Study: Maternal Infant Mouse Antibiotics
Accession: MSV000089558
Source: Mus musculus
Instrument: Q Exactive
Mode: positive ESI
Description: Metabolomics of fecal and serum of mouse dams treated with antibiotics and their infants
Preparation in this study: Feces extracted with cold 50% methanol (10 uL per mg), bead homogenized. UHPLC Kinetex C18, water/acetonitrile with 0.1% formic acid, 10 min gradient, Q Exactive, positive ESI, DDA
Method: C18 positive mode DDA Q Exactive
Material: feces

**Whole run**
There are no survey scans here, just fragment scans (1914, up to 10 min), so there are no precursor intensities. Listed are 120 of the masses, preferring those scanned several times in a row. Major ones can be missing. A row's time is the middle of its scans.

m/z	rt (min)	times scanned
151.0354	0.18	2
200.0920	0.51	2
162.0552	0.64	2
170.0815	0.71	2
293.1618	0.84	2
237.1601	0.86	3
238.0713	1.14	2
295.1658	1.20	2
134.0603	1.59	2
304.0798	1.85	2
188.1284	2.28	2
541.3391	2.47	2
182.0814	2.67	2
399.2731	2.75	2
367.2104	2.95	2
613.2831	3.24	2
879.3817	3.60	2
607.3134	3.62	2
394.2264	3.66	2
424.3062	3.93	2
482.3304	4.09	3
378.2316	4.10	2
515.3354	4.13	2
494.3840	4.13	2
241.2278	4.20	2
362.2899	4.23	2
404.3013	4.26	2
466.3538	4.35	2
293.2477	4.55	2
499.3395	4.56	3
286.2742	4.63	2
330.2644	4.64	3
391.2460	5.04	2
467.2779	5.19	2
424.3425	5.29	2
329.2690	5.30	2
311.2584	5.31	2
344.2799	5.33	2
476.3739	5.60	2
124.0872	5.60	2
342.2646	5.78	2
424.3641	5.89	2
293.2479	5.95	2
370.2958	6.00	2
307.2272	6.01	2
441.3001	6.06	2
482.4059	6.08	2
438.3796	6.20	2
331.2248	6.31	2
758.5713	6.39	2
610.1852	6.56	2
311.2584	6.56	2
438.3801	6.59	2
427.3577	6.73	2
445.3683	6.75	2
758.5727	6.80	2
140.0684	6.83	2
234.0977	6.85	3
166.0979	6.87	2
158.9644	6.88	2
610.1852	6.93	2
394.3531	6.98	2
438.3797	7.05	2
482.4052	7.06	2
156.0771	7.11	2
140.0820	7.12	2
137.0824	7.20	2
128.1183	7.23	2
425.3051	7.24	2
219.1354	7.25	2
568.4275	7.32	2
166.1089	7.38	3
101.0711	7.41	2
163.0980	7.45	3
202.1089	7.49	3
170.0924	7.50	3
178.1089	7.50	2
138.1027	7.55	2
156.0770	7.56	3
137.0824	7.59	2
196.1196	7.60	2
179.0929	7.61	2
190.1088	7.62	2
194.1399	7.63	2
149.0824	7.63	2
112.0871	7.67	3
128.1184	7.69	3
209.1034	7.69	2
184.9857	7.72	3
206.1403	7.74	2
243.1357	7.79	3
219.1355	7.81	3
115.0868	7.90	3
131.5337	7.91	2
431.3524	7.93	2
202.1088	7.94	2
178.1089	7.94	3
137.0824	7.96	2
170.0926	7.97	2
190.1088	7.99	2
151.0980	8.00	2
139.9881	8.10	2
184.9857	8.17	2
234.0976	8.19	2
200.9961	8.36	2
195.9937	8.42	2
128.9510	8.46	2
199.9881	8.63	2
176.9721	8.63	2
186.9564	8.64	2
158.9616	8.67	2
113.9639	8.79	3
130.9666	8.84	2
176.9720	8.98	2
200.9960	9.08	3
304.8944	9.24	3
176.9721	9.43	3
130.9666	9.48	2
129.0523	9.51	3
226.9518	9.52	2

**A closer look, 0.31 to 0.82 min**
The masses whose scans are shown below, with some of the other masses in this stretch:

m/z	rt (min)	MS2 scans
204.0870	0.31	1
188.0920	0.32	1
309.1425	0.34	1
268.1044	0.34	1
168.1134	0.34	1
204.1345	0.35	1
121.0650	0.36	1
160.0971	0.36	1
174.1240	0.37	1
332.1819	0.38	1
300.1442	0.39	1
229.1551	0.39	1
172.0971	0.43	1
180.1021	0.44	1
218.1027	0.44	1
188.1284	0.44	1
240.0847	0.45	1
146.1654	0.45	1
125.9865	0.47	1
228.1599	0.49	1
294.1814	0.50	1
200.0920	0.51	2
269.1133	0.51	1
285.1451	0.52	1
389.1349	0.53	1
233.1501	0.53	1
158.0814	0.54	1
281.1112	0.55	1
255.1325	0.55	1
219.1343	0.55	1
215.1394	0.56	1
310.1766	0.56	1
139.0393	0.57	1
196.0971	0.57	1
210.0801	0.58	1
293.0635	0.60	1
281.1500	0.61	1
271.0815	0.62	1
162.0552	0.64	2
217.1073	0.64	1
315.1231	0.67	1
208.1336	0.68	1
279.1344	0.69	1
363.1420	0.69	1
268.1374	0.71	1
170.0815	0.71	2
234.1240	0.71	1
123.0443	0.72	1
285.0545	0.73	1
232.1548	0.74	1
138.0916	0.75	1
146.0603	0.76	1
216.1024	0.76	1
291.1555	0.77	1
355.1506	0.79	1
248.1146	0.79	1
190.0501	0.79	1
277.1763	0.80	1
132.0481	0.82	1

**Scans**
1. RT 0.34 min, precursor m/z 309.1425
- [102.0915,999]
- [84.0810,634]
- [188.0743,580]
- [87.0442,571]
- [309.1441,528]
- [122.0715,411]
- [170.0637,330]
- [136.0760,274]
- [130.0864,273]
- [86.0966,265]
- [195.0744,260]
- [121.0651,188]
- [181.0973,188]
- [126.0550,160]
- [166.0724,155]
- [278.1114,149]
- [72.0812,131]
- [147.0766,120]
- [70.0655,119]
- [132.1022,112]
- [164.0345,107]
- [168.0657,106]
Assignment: Tentative composition C13H22N2NaO5+. Another ion of the same compound would help confirm this. Confidence 0.79.
Peaks: m/z 70.0655 C4H8N+; m/z 72.0812 C4H10N+; m/z 84.0810 C5H10N+; m/z 86.0966 C5H12N+; m/z 87.0442 C4H7O2+; m/z 102.0915 C5H12NO+; m/z 121.0651 C8H9O+; m/z 126.0550 C6H8NO2+; m/z 130.0864 C6H12NO2+; m/z 132.1022 C6H14NO2+; m/z 136.0760 C8H10NO+; m/z 147.0766 C5H11N2O3+; m/z 164.0345 C8H6NO3+; m/z 168.0657 C8H10NO3+; m/z 181.0973 C9H13N2O2+; m/z 195.0744 C7H12N2NaO3+; m/z 309.1441 C13H22N2NaO5+ (precursor)

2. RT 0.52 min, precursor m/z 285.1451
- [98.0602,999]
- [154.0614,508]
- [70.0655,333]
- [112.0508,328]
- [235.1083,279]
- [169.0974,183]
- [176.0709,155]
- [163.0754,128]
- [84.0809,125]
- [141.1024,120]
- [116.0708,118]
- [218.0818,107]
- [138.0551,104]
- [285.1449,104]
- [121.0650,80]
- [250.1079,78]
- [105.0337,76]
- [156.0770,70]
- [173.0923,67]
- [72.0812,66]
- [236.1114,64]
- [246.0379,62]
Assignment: Tentative composition C13H21N2O5+. Confidence 0.59.
Peaks: m/z 70.0655 C4H8N+; m/z 72.0812 C4H10N+; m/z 84.0809 C5H10N+; m/z 98.0602 C5H8NO+; m/z 105.0337 C7H5O+; m/z 116.0708 C5H10NO2+; m/z 121.0650 C8H9O+; m/z 138.0551 C7H8NO2+; m/z 141.1024 C7H13N2O+; m/z 163.0754 C10H11O2+; m/z 169.0974 C8H13N2O2+; m/z 173.0923 C7H13N2O3+; m/z 176.0709 C10H10NO2+; m/z 218.0818 C12H12NO3+; m/z 235.1083 C12H15N2O3+; m/z 250.1079 C13H16NO4+ (H2O + NH3 lost); m/z 285.1449 C13H21N2O5+ (precursor)

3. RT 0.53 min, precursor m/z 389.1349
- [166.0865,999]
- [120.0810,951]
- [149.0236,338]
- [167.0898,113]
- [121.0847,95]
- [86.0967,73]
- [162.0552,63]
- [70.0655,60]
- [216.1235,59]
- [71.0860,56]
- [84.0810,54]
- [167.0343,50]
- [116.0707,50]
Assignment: Tentative formulas, best first: C19H21N2O7+ 0.82. The first would be C19H20N2O7 as [M+H]+. Assuming C19H21N2O7+: fragments: 167.0343 C8H7O4+, 166.0865 C9H12NO2+, 162.0552 C9H8NO2+, 149.0236 C8H5O3+, 120.0810 C8H10N+, 116.0707 C5H10NO2+, 86.0967 C5H12N+, 84.0810 C5H10N+, 71.0860 C5H11+, 70.0655 C4H8N+. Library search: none.

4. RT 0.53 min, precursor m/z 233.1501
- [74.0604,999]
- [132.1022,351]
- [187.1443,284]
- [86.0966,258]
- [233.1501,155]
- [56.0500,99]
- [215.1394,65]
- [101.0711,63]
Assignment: Likely formula C10H20N2O4 ([M+H]+, ion C10H21N2O4+). Confidence 0.99. Class: Carboxylic acids and derivatives.
Peaks: m/z 56.0500 C3H6N+; m/z 74.0604 C3H8NO+; m/z 86.0966 C5H12N+; m/z 101.0711 C4H9N2O+; m/z 132.1022 C6H14NO2+; m/z 187.1443 C9H19N2O2+ (CH2O2 lost); m/z 215.1394 C10H19N2O3+ (H2O lost); m/z 233.1501 C10H21N2O4+ (precursor)

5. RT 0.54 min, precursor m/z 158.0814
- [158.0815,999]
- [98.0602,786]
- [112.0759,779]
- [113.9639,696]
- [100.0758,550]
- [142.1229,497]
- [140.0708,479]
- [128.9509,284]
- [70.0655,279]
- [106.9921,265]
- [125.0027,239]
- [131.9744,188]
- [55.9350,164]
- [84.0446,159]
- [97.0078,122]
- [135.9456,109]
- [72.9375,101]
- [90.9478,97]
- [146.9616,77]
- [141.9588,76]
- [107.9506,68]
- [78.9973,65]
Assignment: Likely formula C7H11NO3 ([M+H]+, ion C7H12NO3+). Confidence 0.79.
Structure candidates for C7H11NO3 [M+H]+, most likely first: N-acetylproline, CC(=O)N1CCCC1C(=O)O 14%; something else 86%
Peaks: m/z 70.0655 C4H8N+ (C3H4O3 lost); m/z 84.0446 C4H6NO+ (C3H6O2 lost); m/z 98.0602 C5H8NO+ (C2H4O2 lost); m/z 100.0758 C5H10NO+ (C2H2O2 lost); m/z 112.0759 C6H10NO+ (CH2O2 lost); m/z 140.0708 C7H10NO2+ (H2O lost); m/z 158.0815 C7H12NO3+ (precursor)

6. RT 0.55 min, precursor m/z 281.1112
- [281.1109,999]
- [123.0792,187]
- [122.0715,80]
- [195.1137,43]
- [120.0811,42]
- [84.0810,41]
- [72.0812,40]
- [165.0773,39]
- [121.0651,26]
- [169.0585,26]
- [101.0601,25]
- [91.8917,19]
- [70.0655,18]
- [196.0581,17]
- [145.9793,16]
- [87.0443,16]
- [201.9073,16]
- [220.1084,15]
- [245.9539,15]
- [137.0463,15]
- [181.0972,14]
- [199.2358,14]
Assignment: Tentative composition C11H18N2NaO5+. Another ion of the same compound would help confirm this. Confidence 0.67.
Peaks: m/z 70.0655 C4H8N+; m/z 72.0812 C4H10N+; m/z 84.0810 C5H10N+; m/z 87.0443 C4H7O2+; m/z 101.0601 C5H9O2+; m/z 120.0811 C8H10N+; m/z 121.0651 C8H9O+; m/z 123.0792 C6H12NaO+; m/z 169.0585 C5H10N2NaO3+; m/z 181.0972 C9H13N2O2+; m/z 195.1137 C10H15N2O2+ (CH3NaO3 lost); m/z 196.0581 C7H11NNaO4+ (C4H7NO lost); m/z 281.1109 C11H18N2NaO5+ (precursor)

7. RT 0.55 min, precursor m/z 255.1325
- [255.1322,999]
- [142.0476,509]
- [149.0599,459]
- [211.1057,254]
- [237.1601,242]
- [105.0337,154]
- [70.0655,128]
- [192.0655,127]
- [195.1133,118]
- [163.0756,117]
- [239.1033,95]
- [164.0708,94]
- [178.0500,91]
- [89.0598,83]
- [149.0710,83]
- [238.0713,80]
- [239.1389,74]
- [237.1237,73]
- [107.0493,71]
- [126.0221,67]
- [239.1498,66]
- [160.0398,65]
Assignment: Elutes with scan 4, and the two masses fit one molecule, C10H20N2O4, as [M+H]+ there and [M+Na]+ here. From this scan alone: Fragments with one fitting formula: 107.0493 C7H7O+, 89.0598 C4H9O2+, 70.0655 C4H8N+. No formula scored well. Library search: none.

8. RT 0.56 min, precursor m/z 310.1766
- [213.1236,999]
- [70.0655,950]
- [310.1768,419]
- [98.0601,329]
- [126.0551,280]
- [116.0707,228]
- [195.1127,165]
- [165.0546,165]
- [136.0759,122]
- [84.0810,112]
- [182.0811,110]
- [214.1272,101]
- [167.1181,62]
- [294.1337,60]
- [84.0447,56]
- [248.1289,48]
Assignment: [M+H]+ of C15H23N3O4; probably Pro-Pro-Pro, O=C(O)C1CCCN1C(=O)C1CCCN1C(=O)C1CCCN1 or a near isomer. Confidence 0.77. Class: Polypeptides.
Peaks: m/z 70.0655 C4H8N+; m/z 84.0447 C4H6NO+; m/z 84.0810 C5H10N+; m/z 98.0601 C5H8NO+; m/z 116.0707 C5H10NO2+; m/z 126.0551 C6H8NO2+; m/z 136.0759 C8H10NO+; m/z 165.0546 C9H9O3+; m/z 167.1181 C9H15N2O+; m/z 182.0811 C9H12NO3+; m/z 195.1127 C10H15N2O2+; m/z 213.1236 C10H17N2O3+ (C5H7NO lost); m/z 248.1289 C14H18NO3+ (CH6N2O lost); m/z 310.1768 C15H24N3O4+ (precursor)

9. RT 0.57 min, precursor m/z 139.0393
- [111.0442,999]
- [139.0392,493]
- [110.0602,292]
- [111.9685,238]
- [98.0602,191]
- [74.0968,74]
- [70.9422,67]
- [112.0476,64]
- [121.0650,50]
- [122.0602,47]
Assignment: Likely formula C7H6O3 ([M+H]+, ion C7H7O3+). Confidence 0.73.
Structure candidates for C7H6O3 [M+H]+, most likely first: COC1=CC(=O)C=CC1=O 11%; 4-methoxycyclohexa-3,5-diene-1,2-dione, COC1=CC(=O)C(=O)C=C1 10%; 2,5-Dihydroxybenzaldehyde, O=Cc1cc(O)ccc1O 5%; 2-hydroxy-5-methylcyclohexa-2,5-diene-1,4-dione, CC1=CC(=O)C(O)=CC1=O 5%; something else 69%
Peaks: m/z 111.0442 C6H7O2+ (CO lost); m/z 139.0392 C7H7O3+ (precursor)

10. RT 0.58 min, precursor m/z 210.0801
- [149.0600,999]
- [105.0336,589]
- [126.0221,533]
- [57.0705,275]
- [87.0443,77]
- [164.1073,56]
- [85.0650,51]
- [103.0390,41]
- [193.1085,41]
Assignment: Likely formula C7H15NO4S ([M+H]+, ion C7H16NO4S+). Confidence 0.95. Class: Fatty Acyls.
Structure candidates for C7H15NO4S [M+H]+, most likely first: Tau-C5:0, CCCCC(=O)NCCS(=O)(=O)O (in silico) 6%; CC(C)CC(=O)NCCS(=O)(=O)O (in silico) 5%; something else 89%
Peaks: m/z 57.0705 C4H9+; m/z 85.0650 C5H9O+; m/z 87.0443 C4H7O2+; m/z 103.0390 C4H7O3+; m/z 105.0336 C7H5O+; m/z 126.0221 C2H8NO3S+ (C5H8O lost)

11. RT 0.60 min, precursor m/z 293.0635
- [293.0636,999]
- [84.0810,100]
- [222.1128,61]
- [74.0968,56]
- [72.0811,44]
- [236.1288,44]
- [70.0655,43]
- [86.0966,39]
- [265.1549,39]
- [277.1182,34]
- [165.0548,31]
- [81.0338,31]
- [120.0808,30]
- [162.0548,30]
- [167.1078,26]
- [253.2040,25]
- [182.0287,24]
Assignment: Fragments with one fitting formula: 86.0966 C5H12N+, 84.0810 C5H10N+, 81.0338 C5H5O+, 74.0968 C4H12N+, 72.0811 C4H10N+, 70.0655 C4H8N+. No formula scored well. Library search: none.

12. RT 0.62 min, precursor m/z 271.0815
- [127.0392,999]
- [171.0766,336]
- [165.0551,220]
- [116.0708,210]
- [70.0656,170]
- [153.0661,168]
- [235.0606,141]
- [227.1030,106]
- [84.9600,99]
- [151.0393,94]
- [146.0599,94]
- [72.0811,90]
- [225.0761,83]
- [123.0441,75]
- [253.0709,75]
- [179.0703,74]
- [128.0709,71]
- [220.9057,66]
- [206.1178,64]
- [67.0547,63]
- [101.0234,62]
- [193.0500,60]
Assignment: Mass differences fit 2 H2O to 235.0606. Fragments with one fitting formula: 153.0661 C7H9N2O2+, 146.0599 C9H8NO+, 128.0709 C6H10NO2+, 127.0392 C6H7O3+, 123.0441 C7H7O2+, 116.0708 C5H10NO2+, 101.0234 C4H5O3+, 70.0656 C4H8N+, 67.0547 C5H7+. No formula scored well. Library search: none.

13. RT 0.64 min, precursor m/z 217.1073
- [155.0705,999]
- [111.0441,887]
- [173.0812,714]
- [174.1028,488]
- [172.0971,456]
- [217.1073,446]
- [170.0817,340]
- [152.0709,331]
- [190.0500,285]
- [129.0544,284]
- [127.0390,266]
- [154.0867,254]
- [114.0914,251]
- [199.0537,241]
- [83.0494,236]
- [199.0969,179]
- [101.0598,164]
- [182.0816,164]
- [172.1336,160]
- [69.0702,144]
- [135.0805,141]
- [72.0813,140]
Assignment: Mass differences fit H2O to 199.0969. Fragments with one fitting formula: 174.1028 C10H12N3+, 173.0812 C8H13O4+, 172.0971 C8H14NO3+, 170.0817 C8H12NO3+, 155.0705 C8H11O3+, 154.0867 C8H12NO2+, 152.0709 C8H10NO2+, 129.0544 C6H9O3+, 127.0390 C6H7O3+, 114.0914 C6H12NO+, 111.0441 C6H7O2+, 101.0598 C5H9O2+, 83.0494 C5H7O+, 72.0813 C4H10N+, 69.0702 C5H9+. No formula scored well. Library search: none.

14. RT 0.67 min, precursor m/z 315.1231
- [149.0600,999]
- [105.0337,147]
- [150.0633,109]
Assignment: Likely Diethylene glycol dibenzoate, O=C(OCCOCCOC(=O)c1ccccc1)c1ccccc1 (C18H18O5, [M+H]+). Confidence 0.84.
Structure candidates for C18H18O5 [M+H]+, most likely first: Diethylene glycol dibenzoate, O=C(OCCOCCOC(=O)c1ccccc1)c1ccccc1 84%; something else 16%
Peaks: m/z 105.0337 C7H5O+ benzoyl; m/z 149.0600 C9H9O2+

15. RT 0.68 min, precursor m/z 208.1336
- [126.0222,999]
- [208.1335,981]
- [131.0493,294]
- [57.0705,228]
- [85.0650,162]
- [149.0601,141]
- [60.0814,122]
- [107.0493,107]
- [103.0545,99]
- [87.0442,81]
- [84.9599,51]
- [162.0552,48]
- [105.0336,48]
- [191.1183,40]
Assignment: Tentative composition C12H18NO2+. Confidence 0.70.
Structure candidates for C12H17NO2 [M+H]+, most likely first: Phenylalanine betaine, C[N+](C)(C)C(Cc1ccccc1)C(=O)[O-] 10%; something else 90%
Peaks: m/z 57.0705 C4H9+; m/z 60.0814 C3H10N+; m/z 85.0650 C5H9O+; m/z 87.0442 C4H7O2+; m/z 103.0545 C8H7+; m/z 105.0336 C7H5O+; m/z 107.0493 C7H7O+; m/z 131.0493 C9H7O+; m/z 149.0601 C9H9O2+ (C3H9N lost); m/z 208.1335 C12H18NO2+ (precursor)

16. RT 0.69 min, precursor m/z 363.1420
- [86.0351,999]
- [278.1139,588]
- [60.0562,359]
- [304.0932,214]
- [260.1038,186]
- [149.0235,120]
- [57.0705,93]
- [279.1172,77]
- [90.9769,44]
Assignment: No formula scored well. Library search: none.

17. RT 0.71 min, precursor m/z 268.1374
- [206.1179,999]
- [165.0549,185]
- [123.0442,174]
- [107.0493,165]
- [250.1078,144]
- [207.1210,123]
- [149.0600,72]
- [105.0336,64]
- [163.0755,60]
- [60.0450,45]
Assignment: Tentative composition C14H22NO2S+. Confidence 0.53.
Structure candidates for C14H22NO2S [M]+, most likely first: C[S+](C)CCCNC(=O)CCc1ccc(O)cc1 (in silico) 18%; something else 82%
Peaks: m/z 60.0450 C2H6NO+; m/z 105.0336 C7H5O+; m/z 107.0493 C7H7O+; m/z 123.0442 C7H7O2+; m/z 149.0600 C9H9O2+; m/z 163.0755 C10H11O2+; m/z 206.1179 C12H16NO2+ (C2H6S lost)

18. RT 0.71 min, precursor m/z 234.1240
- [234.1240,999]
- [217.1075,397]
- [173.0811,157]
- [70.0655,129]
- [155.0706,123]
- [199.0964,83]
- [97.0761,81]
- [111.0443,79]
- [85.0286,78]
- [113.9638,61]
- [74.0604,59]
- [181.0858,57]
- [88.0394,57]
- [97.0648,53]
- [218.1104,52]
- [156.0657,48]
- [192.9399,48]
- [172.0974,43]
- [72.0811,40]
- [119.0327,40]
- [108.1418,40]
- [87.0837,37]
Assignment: Tentative composition C12H16N3O2+. A better scan would help confirm this.

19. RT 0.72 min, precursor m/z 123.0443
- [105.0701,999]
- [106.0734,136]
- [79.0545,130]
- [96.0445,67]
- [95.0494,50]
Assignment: Tentative composition C7H7O2+. May be an in-source fragment. Much of the strong signal is not assigned to this ion.

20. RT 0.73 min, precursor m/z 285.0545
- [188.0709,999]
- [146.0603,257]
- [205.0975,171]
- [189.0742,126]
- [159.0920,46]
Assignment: Likely 3-(1H-indol-3-yl)-2-(sulfoamino)propanoic acid, O=C(O)C(Cc1c[nH]c2ccccc12)NS(=O)(=O)O (C11H12N2O5S, [M+H]+). Confidence 0.71.
Structure candidates for C11H12N2O5S [M+H]+, most likely first: 3-(1H-indol-3-yl)-2-(sulfoamino)propanoic acid, O=C(O)C(Cc1c[nH]c2ccccc12)NS(=O)(=O)O 71%; something else 29%
Peaks: m/z 146.0603 C9H8NO+; m/z 159.0920 C10H11N2+ tryptophan immonium; m/z 188.0709 C11H10NO2+ (H3NO3S lost); m/z 205.0975 C11H13N2O2+ (SO3 lost)

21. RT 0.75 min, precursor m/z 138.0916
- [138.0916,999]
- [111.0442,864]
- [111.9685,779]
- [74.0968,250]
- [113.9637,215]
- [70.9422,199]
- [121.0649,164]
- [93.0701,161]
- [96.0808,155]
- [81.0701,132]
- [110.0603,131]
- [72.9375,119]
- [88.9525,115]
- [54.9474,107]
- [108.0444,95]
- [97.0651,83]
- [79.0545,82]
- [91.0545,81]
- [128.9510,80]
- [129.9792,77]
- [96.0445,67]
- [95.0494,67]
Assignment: Likely formula C8H11NO ([M+H]+, ion C8H12NO+).

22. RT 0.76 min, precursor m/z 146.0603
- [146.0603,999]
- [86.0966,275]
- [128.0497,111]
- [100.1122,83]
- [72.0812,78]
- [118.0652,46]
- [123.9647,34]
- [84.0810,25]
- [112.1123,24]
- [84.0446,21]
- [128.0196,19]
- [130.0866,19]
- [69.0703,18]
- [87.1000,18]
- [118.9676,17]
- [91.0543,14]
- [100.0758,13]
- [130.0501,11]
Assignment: Composition C9H8NO+; not identified further.

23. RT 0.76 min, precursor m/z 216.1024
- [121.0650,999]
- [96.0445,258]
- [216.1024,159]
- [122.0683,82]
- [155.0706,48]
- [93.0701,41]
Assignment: Tentative composition C13H14NO2+. Confidence 0.75.
Peaks: m/z 93.0701 C7H9+; m/z 96.0445 C5H6NO+; m/z 121.0650 C8H9O+ (C5H5NO lost); m/z 216.1024 C13H14NO2+ (precursor)

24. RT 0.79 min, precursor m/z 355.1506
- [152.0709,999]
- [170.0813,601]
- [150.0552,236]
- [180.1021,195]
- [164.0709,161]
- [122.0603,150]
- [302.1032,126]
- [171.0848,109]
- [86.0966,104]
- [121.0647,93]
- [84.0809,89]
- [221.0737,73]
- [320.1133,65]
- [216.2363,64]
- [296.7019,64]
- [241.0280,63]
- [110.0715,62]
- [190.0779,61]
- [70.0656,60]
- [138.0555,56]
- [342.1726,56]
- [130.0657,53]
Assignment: Likely formula C16H22N2O7 ([M+H]+, ion C16H23N2O7+). Confidence 0.78.
Peaks: m/z 70.0656 C4H8N+; m/z 84.0809 C5H10N+; m/z 86.0966 C5H12N+; m/z 121.0647 C8H9O+; m/z 122.0603 C7H8NO+; m/z 130.0657 C9H8N+; m/z 138.0555 C7H8NO2+; m/z 150.0552 C8H8NO2+; m/z 152.0709 C8H10NO2+; m/z 164.0709 C9H10NO2+; m/z 170.0813 C8H12NO3+; m/z 180.1021 C10H14NO2+; m/z 302.1032 C16H16NO5+ (2 H2O + NH3 lost); m/z 320.1133 C16H18NO6+ (H2O + NH3 lost)

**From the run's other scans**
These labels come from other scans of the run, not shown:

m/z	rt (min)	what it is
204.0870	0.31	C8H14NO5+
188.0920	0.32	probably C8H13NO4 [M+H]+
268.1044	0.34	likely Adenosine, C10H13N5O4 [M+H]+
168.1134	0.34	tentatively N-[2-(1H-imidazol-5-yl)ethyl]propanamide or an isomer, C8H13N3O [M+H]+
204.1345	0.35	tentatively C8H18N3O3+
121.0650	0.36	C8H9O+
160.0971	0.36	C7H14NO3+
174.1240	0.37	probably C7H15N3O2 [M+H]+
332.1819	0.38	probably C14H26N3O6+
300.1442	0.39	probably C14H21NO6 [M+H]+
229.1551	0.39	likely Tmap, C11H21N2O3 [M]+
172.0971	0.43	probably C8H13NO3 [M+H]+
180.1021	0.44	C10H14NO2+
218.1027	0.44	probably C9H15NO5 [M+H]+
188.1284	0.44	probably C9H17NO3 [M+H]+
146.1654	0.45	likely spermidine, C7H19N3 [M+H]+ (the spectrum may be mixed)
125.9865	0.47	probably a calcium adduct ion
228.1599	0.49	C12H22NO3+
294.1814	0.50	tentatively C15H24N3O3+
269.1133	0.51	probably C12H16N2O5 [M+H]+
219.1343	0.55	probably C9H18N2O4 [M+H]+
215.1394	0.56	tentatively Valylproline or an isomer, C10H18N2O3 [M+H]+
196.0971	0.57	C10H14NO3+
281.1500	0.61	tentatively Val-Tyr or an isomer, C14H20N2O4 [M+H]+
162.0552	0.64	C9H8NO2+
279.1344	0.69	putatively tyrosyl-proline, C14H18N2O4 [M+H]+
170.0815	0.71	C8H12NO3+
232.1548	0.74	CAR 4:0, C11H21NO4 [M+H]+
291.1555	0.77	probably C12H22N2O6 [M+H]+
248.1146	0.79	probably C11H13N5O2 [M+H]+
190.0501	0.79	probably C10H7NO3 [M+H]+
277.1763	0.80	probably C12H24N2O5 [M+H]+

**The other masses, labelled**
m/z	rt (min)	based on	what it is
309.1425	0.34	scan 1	tentatively C13H22N2NaO5+
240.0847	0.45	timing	probably [M+Na]+ of the molecule that gives 218.1027 (C9H15NO5)
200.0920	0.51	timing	probably [M+H-H2O]+ of the molecule that gives 218.1027 (C9H15NO5)
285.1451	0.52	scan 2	tentatively C13H21N2O5+
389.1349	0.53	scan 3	unknown
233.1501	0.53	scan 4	probably C10H20N2O4 [M+H]+
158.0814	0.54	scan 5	probably C7H11NO3 [M+H]+
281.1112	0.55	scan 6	tentatively C11H18N2NaO5+
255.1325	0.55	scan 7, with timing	probably [M+Na]+ of the molecule that gives 233.1501 (C10H20N2O4)
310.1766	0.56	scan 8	likely Pro-Pro-Pro or an isomer, C15H23N3O4 [M+H]+
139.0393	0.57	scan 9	probably C7H6O3 [M+H]+
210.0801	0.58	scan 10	probably C7H15NO4S [M+H]+
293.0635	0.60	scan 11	unknown
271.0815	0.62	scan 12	unknown
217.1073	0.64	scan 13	unknown
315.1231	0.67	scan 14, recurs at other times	likely Diethylene glycol dibenzoate, C18H18O5 [M+H]+, usually a lab contaminant (perhaps background, or a peak's tail)
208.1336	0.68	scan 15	tentatively C12H18NO2+
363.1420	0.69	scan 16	unknown
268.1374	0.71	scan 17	tentatively C14H22NO2S+
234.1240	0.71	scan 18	tentatively C12H16N3O2+
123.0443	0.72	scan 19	tentatively C7H7O2+ (the spectrum may be mixed)
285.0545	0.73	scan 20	likely 3-(1H-indol-3-yl)-2-(sulfoamino)propanoic acid, C11H12N2O5S [M+H]+
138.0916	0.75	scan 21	probably C8H11NO [M+H]+
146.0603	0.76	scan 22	probably C9H8NO+
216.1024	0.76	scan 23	tentatively C13H14NO2+
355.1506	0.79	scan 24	probably C16H22N2O7 [M+H]+
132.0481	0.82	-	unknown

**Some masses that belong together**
- At 0.44 min, 3 masses probably come from one molecule, C9H15NO5: 218.1027 [M+H]+, 240.0847 [M+Na]+ and 200.0920 [M+H-H2O]+.
- At 0.53 min, 2 masses probably come from one molecule, C10H20N2O4: 233.1501 [M+H]+ and 255.1325 [M+Na]+.